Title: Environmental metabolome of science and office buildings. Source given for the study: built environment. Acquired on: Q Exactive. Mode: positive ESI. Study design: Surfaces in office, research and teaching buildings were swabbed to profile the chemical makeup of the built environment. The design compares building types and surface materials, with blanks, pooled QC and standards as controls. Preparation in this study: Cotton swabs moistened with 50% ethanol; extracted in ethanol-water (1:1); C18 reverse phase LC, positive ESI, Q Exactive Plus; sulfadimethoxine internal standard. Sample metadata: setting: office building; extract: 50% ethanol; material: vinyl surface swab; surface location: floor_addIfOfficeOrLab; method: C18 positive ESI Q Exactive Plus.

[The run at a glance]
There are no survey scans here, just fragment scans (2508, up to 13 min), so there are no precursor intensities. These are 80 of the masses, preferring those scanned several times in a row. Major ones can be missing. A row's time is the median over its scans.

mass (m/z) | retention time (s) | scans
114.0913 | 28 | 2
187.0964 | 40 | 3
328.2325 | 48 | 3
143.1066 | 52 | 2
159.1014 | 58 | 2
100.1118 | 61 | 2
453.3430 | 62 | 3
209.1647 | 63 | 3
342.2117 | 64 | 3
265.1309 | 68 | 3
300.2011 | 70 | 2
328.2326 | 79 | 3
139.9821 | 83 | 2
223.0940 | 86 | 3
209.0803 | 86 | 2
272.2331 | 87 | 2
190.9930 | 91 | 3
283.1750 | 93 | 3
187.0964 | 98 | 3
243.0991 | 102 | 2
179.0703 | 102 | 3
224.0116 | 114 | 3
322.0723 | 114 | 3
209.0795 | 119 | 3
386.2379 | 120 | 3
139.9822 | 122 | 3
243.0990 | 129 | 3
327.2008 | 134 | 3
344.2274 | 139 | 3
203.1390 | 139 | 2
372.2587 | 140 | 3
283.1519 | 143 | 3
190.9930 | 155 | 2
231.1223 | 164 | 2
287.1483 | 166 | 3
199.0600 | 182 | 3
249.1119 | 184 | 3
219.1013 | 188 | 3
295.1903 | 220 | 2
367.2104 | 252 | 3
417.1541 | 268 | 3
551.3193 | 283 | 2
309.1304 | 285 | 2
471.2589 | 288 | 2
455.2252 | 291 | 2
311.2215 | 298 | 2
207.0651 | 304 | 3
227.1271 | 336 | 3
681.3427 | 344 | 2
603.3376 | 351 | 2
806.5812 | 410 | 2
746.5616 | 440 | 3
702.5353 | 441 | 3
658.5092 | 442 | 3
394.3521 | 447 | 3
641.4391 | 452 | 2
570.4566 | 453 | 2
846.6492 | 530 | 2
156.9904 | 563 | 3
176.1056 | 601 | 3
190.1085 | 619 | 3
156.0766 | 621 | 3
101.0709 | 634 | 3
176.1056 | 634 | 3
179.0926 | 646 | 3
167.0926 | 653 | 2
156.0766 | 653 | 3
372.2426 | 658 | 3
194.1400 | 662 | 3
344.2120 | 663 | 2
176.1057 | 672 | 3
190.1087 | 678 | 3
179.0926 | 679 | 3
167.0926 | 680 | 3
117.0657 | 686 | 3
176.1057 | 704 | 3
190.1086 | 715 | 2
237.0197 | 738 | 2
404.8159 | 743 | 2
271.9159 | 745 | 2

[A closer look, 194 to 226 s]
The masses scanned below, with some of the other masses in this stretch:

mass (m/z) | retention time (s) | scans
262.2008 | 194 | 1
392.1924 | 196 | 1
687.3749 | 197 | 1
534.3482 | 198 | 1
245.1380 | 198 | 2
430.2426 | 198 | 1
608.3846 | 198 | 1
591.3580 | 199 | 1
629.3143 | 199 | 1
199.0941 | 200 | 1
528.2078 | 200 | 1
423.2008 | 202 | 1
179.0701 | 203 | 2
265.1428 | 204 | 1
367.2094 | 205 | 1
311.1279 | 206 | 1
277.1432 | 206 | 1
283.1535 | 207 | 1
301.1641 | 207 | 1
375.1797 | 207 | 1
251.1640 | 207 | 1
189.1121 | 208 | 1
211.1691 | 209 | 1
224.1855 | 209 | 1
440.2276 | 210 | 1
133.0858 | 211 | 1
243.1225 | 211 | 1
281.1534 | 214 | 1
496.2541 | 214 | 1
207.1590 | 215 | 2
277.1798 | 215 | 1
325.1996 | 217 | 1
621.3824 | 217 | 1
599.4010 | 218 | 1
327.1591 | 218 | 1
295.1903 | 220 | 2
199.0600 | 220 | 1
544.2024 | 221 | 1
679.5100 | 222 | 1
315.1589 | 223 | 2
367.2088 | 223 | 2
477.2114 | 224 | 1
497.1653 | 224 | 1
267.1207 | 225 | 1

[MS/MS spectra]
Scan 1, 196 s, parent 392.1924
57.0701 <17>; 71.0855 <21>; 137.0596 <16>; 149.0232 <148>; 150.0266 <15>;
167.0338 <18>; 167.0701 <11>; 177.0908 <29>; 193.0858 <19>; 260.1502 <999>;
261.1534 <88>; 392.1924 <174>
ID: Reads as magnesium adduct ion (MgC16H33N2O5Cl+). (p = 0.54)

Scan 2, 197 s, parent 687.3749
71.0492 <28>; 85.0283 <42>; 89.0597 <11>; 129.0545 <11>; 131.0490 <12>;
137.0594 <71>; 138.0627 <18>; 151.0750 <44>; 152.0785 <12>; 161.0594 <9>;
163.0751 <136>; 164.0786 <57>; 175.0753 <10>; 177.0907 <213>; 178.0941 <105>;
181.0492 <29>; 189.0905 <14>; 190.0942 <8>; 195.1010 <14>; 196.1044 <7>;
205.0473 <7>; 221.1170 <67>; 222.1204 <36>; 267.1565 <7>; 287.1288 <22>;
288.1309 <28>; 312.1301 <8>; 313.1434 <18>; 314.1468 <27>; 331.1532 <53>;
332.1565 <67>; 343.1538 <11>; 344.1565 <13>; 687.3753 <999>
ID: Low-mass fragments fit 129.0545 C6H9O3+, 89.0597 C4H9O2+, 85.0283 C4H5O2+, 71.0492 C4H7O+.

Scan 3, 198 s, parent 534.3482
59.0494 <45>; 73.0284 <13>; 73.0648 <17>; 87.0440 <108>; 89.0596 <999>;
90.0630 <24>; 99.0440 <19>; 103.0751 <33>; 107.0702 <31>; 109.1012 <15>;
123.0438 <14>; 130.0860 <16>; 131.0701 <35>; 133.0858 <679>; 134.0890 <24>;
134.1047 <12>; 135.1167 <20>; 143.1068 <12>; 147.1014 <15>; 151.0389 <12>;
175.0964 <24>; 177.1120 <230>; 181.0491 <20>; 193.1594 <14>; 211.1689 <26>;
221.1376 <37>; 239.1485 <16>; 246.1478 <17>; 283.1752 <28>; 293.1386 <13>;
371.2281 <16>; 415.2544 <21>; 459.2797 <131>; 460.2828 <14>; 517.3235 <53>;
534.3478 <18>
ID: Likely formula C23H48O12 ([M+NH4]+, ion C23H52NO12+). (p = 0.98).
Annotated peaks: 59.0494 = C3H7O+; 87.0440 = C4H7O2+; 89.0596 = C4H9O2+; 133.0858 = C6H13O3+; 177.1120 = C8H17O4+; 459.2797 = C20H43O11+ loss of C3H9NO; 534.3478 = C23H52NO12+ precursor

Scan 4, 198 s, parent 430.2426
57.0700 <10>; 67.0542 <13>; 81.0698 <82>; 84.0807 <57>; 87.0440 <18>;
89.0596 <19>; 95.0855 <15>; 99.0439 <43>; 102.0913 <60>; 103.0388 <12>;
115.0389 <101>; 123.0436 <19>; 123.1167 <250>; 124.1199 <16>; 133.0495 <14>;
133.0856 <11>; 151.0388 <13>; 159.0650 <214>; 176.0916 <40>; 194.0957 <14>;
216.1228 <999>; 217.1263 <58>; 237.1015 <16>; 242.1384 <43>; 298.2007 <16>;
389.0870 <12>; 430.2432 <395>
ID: Likely COC(=O)CCC(=O)OCCN1C(C)(C)CC(OC(=O)CCC(=O)OC)CC1(C)C (C21H35NO8, [M+H]+). (p = 0.78).
Chance of each structure for C21H35NO8 [M+H]+: COC(=O)CCC(=O)OCCN1C(C)(C)CC(OC(=O)CCC(=O)OC)CC1(C)C, p=0.78; other, p=0.22
Annotated peaks: 81.0698 = C6H9+; 84.0807 = C5H10N+ tetrahydropyridinium (piperidine type); 99.0439 = C5H7O2+; 102.0913 = C5H12NO+; 115.0389 = C5H7O3+ (piece *C(=O)CCC(=O)OC); 123.1167 = C9H15+; 159.0650 = C7H11O4+ (piece *CCOC(=O)CCC(=O)OC); 216.1228 = C10H18NO4+; 242.1384 = C12H20NO4+; 430.2432 = C21H36NO8+ precursor

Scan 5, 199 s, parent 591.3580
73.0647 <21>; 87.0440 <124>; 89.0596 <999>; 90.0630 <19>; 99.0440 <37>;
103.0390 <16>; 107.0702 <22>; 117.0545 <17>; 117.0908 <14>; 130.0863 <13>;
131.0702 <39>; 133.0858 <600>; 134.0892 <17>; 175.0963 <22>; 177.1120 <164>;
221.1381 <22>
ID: [M+H]+, C26H54O14, C(CO)OCCOCCOCCOCCOCCOCCOCCOCCOCCOCCOCCOCCO, HO-PEG13-OH [level 2].
Annotated peaks: 87.0440 = C4H7O2+; 89.0596 = C4H9O2+ (piece *CCOCCO); 117.0908 = C6H13O2+; 131.0702 = C6H11O3+; 133.0858 = C6H13O3+ (piece *CCOCCOCCO); 175.0963 = C8H15O4+; 177.1120 = C8H17O4+ (piece *CCOCCOCCOCCO); 221.1381 = C10H21O5+ (piece *CCOCCOCCOCCOCCO)

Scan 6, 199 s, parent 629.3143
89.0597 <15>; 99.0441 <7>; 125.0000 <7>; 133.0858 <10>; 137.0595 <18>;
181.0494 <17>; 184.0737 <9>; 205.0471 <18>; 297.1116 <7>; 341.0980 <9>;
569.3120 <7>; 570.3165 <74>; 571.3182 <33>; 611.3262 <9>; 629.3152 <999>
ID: Appears at about the same time as scan 5, and together they fit one molecule, C26H54O14, as [M+H]+ there and [M+K]+ here. That would make the ion C26H54KO14+.

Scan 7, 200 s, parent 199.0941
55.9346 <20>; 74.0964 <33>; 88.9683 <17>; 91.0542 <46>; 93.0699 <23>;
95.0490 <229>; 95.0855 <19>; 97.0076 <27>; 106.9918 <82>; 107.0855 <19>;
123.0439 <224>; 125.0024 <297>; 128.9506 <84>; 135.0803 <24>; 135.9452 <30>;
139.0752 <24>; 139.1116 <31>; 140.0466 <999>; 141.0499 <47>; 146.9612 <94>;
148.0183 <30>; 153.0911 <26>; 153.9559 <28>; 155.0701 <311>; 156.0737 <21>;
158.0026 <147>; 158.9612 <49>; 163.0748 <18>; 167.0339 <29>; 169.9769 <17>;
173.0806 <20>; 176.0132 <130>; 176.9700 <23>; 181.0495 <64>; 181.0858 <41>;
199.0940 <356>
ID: Low-mass fragments fit 155.0701 C8H11O3+, 123.0439 C7H7O2+.

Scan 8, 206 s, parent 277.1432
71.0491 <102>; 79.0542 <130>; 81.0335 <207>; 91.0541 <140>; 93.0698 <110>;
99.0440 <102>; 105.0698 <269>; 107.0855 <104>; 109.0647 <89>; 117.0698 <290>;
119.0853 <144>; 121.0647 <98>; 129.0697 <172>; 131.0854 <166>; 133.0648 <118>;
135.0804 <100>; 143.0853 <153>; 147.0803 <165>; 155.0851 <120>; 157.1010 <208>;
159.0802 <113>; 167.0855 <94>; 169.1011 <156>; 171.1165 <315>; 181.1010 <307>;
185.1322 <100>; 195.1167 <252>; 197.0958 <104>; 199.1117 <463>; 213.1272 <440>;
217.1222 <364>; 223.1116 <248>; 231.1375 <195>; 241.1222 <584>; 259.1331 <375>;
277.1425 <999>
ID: Ion formula C16H21O4+; adduct and structure open. (p = 0.99).
Annotated peaks: 71.0491 = C4H7O+; 79.0542 = C6H7+; 81.0335 = C5H5O+; 91.0541 = C7H7+; 93.0698 = C7H9+; 99.0440 = C5H7O2+; 105.0698 = C8H9+; 107.0855 = C8H11+; 109.0647 = C7H9O+; 117.0698 = C9H9+; 119.0853 = C9H11+; 121.0647 = C8H9O+; 129.0697 = C10H9+; 131.0854 = C10H11+; 133.0648 = C9H9O+; 135.0804 = C9H11O+; 143.0853 = C11H11+; 147.0803 = C10H11O+; 155.0851 = C12H11+; 157.1010 = C12H13+; 159.0802 = C11H11O+; 167.0855 = C13H11+; 169.1011 = C13H13+; 171.1165 = C13H15+; 181.1010 = C14H13+; 185.1322 = C14H17+ loss of C2H4O4; 195.1167 = C15H15+; 197.0958 = C14H13O+; 199.1117 = C14H15O+ loss of C2H6O3; 213.1272 = C15H17O+ loss of CH2O2 + H2O; 217.1222 = C14H17O2+ loss of C2H4O2; 223.1116 = C16H15O+ loss of 3 H2O; 231.1375 = C15H19O2+ loss of CH2O2; 241.1222 = C16H17O2+ loss of 2 H2O; 259.1331 = C16H19O3+ loss of H2O; 277.1425 = C16H21O4+ precursor

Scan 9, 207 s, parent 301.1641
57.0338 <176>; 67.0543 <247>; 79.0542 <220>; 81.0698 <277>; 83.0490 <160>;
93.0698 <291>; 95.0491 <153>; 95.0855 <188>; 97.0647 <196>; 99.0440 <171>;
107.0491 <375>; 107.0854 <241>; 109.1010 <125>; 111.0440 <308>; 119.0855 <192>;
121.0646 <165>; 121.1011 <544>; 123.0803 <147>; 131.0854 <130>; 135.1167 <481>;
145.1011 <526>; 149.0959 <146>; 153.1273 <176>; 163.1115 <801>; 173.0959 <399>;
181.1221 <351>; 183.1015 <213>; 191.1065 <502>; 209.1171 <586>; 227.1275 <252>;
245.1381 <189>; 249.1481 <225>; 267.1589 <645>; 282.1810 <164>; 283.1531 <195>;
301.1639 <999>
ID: Ion formula C15H25O6+; adduct and structure open. (p = 0.93).
Annotated peaks: 57.0338 = C3H5O+; 67.0543 = C5H7+; 79.0542 = C6H7+; 81.0698 = C6H9+; 83.0490 = C5H7O+; 93.0698 = C7H9+; 95.0491 = C6H7O+; 95.0855 = C7H11+; 97.0647 = C6H9O+; 99.0440 = C5H7O2+; 107.0491 = C7H7O+; 107.0854 = C8H11+; 109.1010 = C8H13+; 111.0440 = C6H7O2+; 119.0855 = C9H11+; 121.0646 = C8H9O+; 121.1011 = C9H13+; 123.0803 = C8H11O+; 131.0854 = C10H11+; 135.1167 = C10H15+; 145.1011 = C11H13+; 149.0959 = C10H13O+; 153.1273 = C10H17O+; 163.1115 = C11H15O+; 173.0959 = C12H13O+; 181.1221 = C11H17O2+; 183.1015 = C10H15O3+; 191.1065 = C12H15O2+; 209.1171 = C12H17O3+ loss of C3H8O3; 227.1275 = C12H19O4+ loss of C3H6O2; 245.1381 = C12H21O5+ loss of C3H4O; 283.1531 = C15H23O5+ loss of H2O; 301.1639 = C15H25O6+ precursor

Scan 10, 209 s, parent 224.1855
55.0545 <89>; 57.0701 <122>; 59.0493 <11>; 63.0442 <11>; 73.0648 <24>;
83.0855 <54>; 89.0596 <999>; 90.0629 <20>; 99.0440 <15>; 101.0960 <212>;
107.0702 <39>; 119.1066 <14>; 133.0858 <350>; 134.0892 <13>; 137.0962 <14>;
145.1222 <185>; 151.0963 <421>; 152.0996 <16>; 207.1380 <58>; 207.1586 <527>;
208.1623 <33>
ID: [M+NH4]+ of C10H22O4: Triethylene glycol monobutyl ether, CCCCOCCOCCOCCO. (p = 0.99).
Chance of each structure for C10H22O4 [M+NH4]+: Triethylene glycol monobutyl ether, CCCCOCCOCCOCCO, p=0.99; other, p=0.01
Annotated peaks: 55.0545 = C4H7+; 57.0701 = C4H9+ (piece *CCCC); 83.0855 = C6H11+; 89.0596 = C4H9O2+ (piece *CCOCCO); 101.0960 = C6H13O+ (piece *CCOCCCC); 145.1222 = C8H17O2+ (piece *CCOCCOCCCC); 151.0963 = C6H15O4+ (piece *OCCOCCOCCO); 207.1586 = C10H23O4+ loss of NH3

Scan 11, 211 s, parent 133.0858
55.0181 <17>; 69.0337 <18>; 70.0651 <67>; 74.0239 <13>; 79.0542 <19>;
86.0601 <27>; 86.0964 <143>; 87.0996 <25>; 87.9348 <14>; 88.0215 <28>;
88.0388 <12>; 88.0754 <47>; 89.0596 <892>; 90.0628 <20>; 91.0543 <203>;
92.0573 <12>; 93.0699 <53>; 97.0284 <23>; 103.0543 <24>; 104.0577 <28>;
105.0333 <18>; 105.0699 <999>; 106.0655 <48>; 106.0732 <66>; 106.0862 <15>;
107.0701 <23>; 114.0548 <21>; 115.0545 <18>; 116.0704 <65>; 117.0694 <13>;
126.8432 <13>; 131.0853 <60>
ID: Low-mass fragments fit 89.0596 C4H9O2+, 70.0651 C4H8N+. Possible markers: 89.0596 (polyethylene glycol unit).

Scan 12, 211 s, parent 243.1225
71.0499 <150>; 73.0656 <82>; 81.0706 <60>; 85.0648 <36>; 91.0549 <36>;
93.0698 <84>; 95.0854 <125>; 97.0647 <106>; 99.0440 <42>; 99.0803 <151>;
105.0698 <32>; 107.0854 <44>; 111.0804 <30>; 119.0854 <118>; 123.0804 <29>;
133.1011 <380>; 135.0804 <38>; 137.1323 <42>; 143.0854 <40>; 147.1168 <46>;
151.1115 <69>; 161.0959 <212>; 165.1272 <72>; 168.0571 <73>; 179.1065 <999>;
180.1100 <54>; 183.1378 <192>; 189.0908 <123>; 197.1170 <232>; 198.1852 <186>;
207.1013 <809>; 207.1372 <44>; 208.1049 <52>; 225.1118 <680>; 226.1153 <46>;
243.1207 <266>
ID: Likely formula C12H18O5 ([M+H]+, ion C12H19O5+). (p = 0.80).
Annotated peaks: 71.0499 = C4H7O+; 73.0656 = C4H9O+; 81.0706 = C6H9+; 93.0698 = C7H9+; 95.0854 = C7H11+; 97.0647 = C6H9O+; 99.0440 = C5H7O2+; 99.0803 = C6H11O+; 107.0854 = C8H11+; 119.0854 = C9H11+; 133.1011 = C10H13+; 137.1323 = C10H17+; 147.1168 = C11H15+ loss of CH4O5; 151.1115 = C10H15O+ loss of C2H4O4; 161.0959 = C11H13O+; 165.1272 = C11H17O+ loss of CH2O4; 179.1065 = C11H15O2+ loss of CH2O2 + H2O; 189.0908 = C12H13O2+ loss of 3 H2O; 197.1170 = C11H17O3+ loss of CH2O2; 207.1013 = C12H15O3+ loss of 2 H2O; 225.1118 = C12H17O4+ loss of H2O; 243.1207 = C12H19O5+ precursor

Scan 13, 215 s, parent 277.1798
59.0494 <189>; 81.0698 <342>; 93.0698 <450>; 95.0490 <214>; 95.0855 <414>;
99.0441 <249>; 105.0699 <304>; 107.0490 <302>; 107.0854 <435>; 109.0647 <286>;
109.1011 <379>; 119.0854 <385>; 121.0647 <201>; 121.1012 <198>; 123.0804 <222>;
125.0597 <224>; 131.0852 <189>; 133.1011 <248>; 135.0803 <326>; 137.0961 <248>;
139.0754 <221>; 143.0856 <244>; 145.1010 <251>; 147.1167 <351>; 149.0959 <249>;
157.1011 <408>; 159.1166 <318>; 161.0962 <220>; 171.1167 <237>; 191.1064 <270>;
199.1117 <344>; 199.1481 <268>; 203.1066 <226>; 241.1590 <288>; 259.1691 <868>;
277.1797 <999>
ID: Ion formula C17H25O3+; adduct and structure open. (p = 0.99).
Annotated peaks: 59.0494 = C3H7O+; 81.0698 = C6H9+; 93.0698 = C7H9+; 95.0490 = C6H7O+; 95.0855 = C7H11+; 99.0441 = C5H7O2+; 105.0699 = C8H9+; 107.0490 = C7H7O+; 107.0854 = C8H11+; 109.0647 = C7H9O+; 109.1011 = C8H13+; 119.0854 = C9H11+; 121.0647 = C8H9O+; 121.1012 = C9H13+; 123.0804 = C8H11O+; 125.0597 = C7H9O2+; 131.0852 = C10H11+; 133.1011 = C10H13+; 135.0803 = C9H11O+; 137.0961 = C9H13O+; 139.0754 = C8H11O2+; 143.0856 = C11H11+; 145.1010 = C11H13+; 147.1167 = C11H15+; 149.0959 = C10H13O+; 157.1011 = C12H13+; 159.1166 = C12H15+; 161.0962 = C11H13O+; 171.1167 = C13H15+; 191.1064 = C12H15O2+ loss of C5H10O; 199.1117 = C14H15O+; 199.1481 = C15H19+ loss of C2H6O3; 203.1066 = C13H15O2+ loss of C4H10O; 241.1590 = C17H21O+ loss of 2 H2O; 259.1691 = C17H23O2+ loss of H2O; 277.1797 = C17H25O3+ precursor

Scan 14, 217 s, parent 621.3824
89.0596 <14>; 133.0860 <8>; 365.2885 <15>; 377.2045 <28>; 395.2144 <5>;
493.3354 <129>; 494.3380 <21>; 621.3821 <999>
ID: Likely formula C30H54N4O8 ([M+Na]+, ion C30H54N4NaO8+). This ion alone may not settle the call. (p = 0.91).
Annotated peaks: 377.2045 = C18H30N2NaO5+; 493.3354 = C24H46N4NaO5+; 621.3821 = C30H54N4NaO8+ precursor

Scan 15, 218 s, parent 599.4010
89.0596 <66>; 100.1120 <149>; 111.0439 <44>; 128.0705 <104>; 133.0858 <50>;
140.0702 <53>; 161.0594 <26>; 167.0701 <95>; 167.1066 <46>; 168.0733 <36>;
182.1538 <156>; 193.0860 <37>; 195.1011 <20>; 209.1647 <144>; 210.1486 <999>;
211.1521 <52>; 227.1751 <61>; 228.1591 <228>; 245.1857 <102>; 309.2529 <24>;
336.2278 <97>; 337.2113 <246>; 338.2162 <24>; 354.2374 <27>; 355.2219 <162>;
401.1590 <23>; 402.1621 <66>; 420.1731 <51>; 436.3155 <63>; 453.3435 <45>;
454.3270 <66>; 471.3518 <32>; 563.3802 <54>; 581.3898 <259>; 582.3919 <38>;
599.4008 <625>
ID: Appears at about the same time as scan 14, and the two masses fit one molecule, C30H54N4O8, as [M+Na]+ there and [M+H]+ here. That would make the ion C30H55N4O8+.
Chance of each structure for C30H54N4O8 [M+H]+: O=C(O)CCCCC(=O)NCCCCCCNC(=O)CCCCC(=O)NCCCCCCNC(=O)CCCCC(=O)O (in silico), p=0.10; other, p=0.90
Annotated peaks: 100.1120 = C6H14N+; 111.0439 = C6H7O2+; 128.0705 = C6H10NO2+; 140.0702 = C7H10NO2+; 167.0701 = C9H11O3+; 167.1066 = C10H15O2+; 182.1538 = C11H20NO+; 209.1647 = C12H21N2O+; 210.1486 = C12H20NO2+; 227.1751 = C12H23N2O2+; 228.1591 = C12H22NO3+; 245.1857 = C12H25N2O3+; 336.2278 = C18H30N3O3+; 337.2113 = C18H29N2O4+; 355.2219 = C18H31N2O5+; 436.3155 = C24H42N3O4+; 453.3435 = C24H45N4O4+; 454.3270 = C24H44N3O5+; 563.3802 = C30H51N4O6+ loss of 2 H2O; 581.3898 = C30H53N4O7+ loss of H2O; 599.4008 = C30H55N4O8+ precursor

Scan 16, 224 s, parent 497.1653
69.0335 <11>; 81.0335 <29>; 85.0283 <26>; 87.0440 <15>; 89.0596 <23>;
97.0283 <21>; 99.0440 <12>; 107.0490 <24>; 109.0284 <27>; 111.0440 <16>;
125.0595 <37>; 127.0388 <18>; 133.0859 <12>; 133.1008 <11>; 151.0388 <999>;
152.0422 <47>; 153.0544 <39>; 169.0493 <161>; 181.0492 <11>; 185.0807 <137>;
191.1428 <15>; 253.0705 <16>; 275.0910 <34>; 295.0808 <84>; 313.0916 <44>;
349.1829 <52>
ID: Ion formula C23H29O12+; adduct and structure open. (p = 1.00).
Annotated peaks: 151.0388 = C8H7O3+; 169.0493 = C8H9O4+; 185.0807 = C9H13O4+; 295.0808 = C14H15O7+; 313.0916 = C14H17O8+

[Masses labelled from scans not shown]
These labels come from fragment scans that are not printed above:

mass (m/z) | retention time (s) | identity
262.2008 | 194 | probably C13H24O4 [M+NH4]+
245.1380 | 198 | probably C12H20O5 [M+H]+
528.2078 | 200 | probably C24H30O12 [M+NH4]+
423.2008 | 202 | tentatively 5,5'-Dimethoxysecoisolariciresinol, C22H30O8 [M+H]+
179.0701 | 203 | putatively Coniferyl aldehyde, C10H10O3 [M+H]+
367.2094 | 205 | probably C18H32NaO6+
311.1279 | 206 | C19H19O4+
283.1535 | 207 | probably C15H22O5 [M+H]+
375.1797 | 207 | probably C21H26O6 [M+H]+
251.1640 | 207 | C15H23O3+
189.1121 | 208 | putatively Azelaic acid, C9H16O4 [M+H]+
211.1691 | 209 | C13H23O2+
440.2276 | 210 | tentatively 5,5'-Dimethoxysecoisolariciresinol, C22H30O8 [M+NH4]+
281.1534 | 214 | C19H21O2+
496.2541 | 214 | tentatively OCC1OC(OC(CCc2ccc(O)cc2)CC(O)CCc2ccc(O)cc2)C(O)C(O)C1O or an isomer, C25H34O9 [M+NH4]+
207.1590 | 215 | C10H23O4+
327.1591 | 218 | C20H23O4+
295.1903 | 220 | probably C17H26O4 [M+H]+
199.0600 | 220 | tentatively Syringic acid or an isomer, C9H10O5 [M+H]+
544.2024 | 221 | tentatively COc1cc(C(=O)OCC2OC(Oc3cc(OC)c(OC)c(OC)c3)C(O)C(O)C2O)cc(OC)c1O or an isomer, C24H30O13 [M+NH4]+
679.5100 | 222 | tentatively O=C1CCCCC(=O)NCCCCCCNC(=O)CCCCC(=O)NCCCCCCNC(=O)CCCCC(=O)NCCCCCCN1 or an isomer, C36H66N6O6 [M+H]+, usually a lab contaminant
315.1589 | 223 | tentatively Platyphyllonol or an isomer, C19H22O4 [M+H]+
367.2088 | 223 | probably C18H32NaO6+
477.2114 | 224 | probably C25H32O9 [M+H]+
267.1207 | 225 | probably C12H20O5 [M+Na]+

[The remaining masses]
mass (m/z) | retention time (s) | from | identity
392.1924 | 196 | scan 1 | probably a magnesium adduct ion
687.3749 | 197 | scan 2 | unknown
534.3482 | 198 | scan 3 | probably C23H48O12 [M+NH4]+
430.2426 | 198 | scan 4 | likely COC(=O)CCC(=O)OCCN1C(C)(C)CC(OC(=O)CCC(=O)OC)CC1(C)C, C21H35NO8 [M+H]+, usually a lab contaminant
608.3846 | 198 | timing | probably [M+NH4]+ of the molecule that gives 591.3580 (putatively HO-PEG13-OH), usually a lab contaminant
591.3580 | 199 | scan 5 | putatively HO-PEG13-OH, C26H54O14 [M+H]+, usually a lab contaminant
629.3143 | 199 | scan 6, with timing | probably [M+K]+ of the molecule that gives 591.3580 (putatively HO-PEG13-OH), usually a lab contaminant
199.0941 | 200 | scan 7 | unknown
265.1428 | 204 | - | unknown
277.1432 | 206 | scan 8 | C16H21O4+
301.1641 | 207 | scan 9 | C15H25O6+
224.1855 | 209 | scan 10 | Triethylene glycol monobutyl ether, C10H22O4 [M+NH4]+, usually a lab contaminant
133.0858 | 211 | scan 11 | unknown
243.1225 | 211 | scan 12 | probably C12H18O5 [M+H]+
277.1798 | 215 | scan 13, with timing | probably [M+H-H2O]+ of the molecule that gives 295.1903 (C17H26O4)
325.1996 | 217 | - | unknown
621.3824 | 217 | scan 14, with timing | probably [M+Na]+ of the molecule that gives 599.4010 (C30H54N4O8)
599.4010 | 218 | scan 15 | probably C30H54N4O8 [M+H]+
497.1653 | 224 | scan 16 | C23H29O12+

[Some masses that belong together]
- At 199 s, 3 masses probably come from one molecule, putatively HO-PEG13-OH (C26H54O14), usually a lab contaminant: 591.3580 [M+H]+, 608.3846 [M+NH4]+ and 629.3143 [M+K]+.
- At 218 s, 2 masses probably come from one molecule, C30H54N4O8: 599.4010 [M+H]+ and 621.3824 [M+Na]+.
- At 220 s, 2 masses probably come from one molecule, C17H26O4: 295.1903 [M+H]+ and 277.1798 [M+H-H2O]+.